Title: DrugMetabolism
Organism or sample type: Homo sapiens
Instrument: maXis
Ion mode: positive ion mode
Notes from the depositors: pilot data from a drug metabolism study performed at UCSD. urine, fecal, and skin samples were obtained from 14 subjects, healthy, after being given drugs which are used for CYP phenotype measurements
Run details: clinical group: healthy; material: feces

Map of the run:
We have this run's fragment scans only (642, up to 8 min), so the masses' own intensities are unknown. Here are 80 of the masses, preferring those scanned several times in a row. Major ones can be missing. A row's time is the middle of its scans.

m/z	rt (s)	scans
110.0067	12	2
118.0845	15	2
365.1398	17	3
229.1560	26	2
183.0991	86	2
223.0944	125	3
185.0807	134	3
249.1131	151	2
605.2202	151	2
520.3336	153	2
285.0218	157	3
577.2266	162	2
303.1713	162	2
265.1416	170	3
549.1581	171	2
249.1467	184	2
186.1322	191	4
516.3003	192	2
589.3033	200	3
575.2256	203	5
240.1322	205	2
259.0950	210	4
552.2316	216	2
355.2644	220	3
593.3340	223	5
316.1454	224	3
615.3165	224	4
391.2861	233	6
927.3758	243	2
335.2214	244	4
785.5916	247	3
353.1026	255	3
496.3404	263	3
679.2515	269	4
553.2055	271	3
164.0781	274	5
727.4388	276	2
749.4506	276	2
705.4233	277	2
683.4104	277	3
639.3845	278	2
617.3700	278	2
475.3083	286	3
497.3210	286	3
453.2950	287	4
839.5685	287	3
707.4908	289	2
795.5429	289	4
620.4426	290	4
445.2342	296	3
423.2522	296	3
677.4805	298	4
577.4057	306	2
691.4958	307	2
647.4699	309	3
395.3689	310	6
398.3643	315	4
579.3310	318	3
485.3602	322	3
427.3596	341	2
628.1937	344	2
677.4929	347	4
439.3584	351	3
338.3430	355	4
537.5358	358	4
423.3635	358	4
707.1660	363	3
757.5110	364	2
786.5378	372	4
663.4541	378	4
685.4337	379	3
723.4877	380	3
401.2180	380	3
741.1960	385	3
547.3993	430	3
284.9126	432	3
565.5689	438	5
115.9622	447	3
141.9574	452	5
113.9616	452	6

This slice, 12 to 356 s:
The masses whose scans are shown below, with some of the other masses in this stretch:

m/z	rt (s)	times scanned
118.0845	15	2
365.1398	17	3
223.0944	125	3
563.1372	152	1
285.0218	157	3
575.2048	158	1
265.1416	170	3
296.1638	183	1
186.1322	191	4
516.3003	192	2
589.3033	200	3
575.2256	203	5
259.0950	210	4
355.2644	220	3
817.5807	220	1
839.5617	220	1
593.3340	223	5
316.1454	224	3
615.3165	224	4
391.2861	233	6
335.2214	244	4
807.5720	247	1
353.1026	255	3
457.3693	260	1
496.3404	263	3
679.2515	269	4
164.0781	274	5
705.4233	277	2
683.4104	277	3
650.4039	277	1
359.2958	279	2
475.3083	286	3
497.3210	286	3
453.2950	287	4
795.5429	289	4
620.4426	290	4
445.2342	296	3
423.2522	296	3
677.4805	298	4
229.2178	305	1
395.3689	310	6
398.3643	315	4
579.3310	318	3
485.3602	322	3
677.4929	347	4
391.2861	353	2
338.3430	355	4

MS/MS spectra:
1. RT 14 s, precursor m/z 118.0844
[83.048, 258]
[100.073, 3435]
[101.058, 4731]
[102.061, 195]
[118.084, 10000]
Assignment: Losses from the precursor: NH3 to 101.058, H2O to 100.073.

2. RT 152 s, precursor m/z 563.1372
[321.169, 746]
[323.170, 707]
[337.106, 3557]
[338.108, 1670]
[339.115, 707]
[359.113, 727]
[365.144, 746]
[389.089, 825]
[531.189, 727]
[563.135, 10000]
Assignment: No annotation.

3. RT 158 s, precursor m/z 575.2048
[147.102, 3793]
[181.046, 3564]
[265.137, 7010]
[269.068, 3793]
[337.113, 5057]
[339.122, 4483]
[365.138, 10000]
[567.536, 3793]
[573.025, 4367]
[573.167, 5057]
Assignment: Best ion formula, uncertain: C27H36NaO12+. This scan alone may not settle the call.

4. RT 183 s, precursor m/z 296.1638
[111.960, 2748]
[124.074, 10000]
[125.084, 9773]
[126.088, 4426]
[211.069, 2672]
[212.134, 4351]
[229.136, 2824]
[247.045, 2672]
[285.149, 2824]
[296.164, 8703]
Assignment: Best ion formula, uncertain: C19H22NO2+. Much of the strong signal is not assigned to this ion.

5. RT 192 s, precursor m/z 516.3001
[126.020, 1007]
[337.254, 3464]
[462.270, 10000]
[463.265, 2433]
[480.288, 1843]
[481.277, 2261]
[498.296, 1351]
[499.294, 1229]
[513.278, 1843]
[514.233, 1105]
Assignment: The ion is C26H46NO7S+. Likely class: Steroids and steroid derivatives.

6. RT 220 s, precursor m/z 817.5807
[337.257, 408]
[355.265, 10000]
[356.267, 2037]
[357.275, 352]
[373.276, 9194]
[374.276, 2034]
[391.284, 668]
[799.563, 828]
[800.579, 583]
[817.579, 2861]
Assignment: The ion is C48H81O10+. Likely class: Steroids and steroid derivatives.

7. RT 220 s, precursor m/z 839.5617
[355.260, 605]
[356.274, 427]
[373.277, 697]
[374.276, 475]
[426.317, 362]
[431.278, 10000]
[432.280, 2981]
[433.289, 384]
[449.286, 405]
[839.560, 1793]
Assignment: The ion is C48H80NaO10+. Likely class: Steroids and steroid derivatives.

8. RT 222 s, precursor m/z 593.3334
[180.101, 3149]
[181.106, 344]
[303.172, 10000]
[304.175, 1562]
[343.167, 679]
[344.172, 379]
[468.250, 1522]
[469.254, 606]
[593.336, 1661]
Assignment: C33H45N4O6+; most likely C33H44N4O6 as [M+H]+. No structure assigned. Likely class: Tetrapyrroles and derivatives.
Chance of each structure for C33H44N4O6 [M+H]+:
  Urobilinogen, CCC1=C(C)C(Cc2[nH]c(Cc3[nH]c(CC4NC(=O)C(C)=C4CC)c(C)c3CCC(=O)O)c(CCC(=O)O)c2C)NC1=O: 0.47
  CCC1=C(C)C(Cc2[nH]c(Cc3[nH]c(CC4NC(=O)C(CC)=C4C)c(C)c3CCC(=O)O)c(CCC(=O)O)c2C)NC1=O: 0.14
  something else: 0.39

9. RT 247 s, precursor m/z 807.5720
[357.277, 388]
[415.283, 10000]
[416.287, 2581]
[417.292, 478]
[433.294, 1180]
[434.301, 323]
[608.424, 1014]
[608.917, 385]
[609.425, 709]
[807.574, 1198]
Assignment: The ion is C48H80NaO8+. Likely class: Steroids and steroid derivatives.

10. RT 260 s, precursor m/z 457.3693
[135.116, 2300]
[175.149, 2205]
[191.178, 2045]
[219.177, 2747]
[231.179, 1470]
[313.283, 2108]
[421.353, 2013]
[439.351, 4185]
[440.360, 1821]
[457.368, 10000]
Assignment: Best ion formula, uncertain: C30H49O3+.

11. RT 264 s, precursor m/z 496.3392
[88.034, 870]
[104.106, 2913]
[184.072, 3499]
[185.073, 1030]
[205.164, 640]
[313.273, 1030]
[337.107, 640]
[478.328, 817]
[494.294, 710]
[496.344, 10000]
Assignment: Lipid: LPC 16:0 (C24H50NO7P, [M+H]+). Branching and the place of the chain on the backbone are not determined.

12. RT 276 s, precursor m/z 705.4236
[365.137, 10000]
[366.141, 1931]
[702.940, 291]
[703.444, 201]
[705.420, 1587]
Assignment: Ranked ion formulas (unconfirmed): C39H61O11+, score 0.09.

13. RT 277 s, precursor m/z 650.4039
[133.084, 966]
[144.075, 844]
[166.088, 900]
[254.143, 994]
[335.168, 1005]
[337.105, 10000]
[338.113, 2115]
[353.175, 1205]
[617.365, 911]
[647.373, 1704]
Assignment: Fragments with one fitting formula: 144.075 C5H10N3O2+.

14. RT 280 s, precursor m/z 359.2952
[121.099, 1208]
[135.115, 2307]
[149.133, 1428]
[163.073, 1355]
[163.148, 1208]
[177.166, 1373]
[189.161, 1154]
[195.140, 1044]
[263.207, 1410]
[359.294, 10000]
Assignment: The ion is C24H39O2+.

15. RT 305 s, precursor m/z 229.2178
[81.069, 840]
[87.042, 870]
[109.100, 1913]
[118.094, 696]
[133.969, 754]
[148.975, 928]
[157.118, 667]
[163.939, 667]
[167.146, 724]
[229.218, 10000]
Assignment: Best ion formula, uncertain: C14H29O2+. This scan alone may not settle the call.

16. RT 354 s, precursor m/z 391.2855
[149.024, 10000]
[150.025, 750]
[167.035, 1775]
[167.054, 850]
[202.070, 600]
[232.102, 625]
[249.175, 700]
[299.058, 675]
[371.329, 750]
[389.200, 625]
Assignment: C24H39O4+; most likely C24H38O4 as [M+H]+. No structure assigned. Likely class: Benzene and substituted derivatives.

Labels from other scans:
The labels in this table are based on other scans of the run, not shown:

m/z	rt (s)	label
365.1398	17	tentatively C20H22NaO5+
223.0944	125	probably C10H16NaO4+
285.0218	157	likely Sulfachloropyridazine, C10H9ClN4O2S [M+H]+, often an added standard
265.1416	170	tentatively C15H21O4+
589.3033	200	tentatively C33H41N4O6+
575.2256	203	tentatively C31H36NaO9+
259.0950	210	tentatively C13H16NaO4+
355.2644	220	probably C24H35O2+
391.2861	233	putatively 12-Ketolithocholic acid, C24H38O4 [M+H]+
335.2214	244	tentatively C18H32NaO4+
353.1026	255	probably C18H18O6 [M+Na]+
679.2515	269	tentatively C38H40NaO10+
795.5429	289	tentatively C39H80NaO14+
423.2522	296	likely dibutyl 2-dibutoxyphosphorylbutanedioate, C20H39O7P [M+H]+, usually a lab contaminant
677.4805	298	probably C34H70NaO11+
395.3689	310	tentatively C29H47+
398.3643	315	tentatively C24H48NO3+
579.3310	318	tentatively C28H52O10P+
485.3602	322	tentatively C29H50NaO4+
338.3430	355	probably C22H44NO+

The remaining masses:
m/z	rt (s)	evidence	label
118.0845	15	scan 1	unassigned
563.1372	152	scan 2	unassigned
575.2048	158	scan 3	tentatively C27H36NaO12+
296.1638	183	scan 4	tentatively C19H22NO2+ (the spectrum may be mixed)
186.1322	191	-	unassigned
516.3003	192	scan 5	C26H46NO7S+
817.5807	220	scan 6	C48H81O10+
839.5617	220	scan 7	C48H80NaO10+
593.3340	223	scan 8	probably C33H44N4O6 [M+H]+
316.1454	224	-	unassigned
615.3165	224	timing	probably [M+Na]+ of the molecule that gives 593.3340 (C33H44N4O6)
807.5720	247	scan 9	C48H80NaO8+
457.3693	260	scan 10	tentatively C30H49O3+
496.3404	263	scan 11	LPC 16:0, C24H50NO7P [M+H]+
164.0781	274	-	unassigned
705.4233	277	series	likely an ethoxylated polymer, one of a series 44.026 Da apart in neutral mass
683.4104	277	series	likely an ethoxylated polymer, one of a series 44.026 Da apart in neutral mass
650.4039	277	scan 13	unassigned
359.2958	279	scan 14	C24H39O2+
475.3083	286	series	likely an ethoxylated polymer, one of a series 44.026 Da apart in neutral mass
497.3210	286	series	likely an ethoxylated polymer, one of a series 44.026 Da apart in neutral mass
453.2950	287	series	likely an ethoxylated polymer, one of a series 44.026 Da apart in neutral mass
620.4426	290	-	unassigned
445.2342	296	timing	probably [M+Na]+ of the molecule that gives 423.2522 (likely dibutyl 2-dibutoxyphosphorylbutanedioate), usually a lab contaminant
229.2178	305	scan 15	tentatively C14H29O2+
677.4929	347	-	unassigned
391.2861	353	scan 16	probably C24H38O4 [M+H]+

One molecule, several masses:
- At 223 s, 2 masses probably come from one molecule, C33H44N4O6: 593.3340 [M+H]+ and 615.3165 [M+Na]+.
- At 296 s, 2 masses probably come from one molecule, likely dibutyl 2-dibutoxyphosphorylbutanedioate (C20H39O7P), usually a lab contaminant: 423.2522 [M+H]+ and 445.2342 [M+Na]+.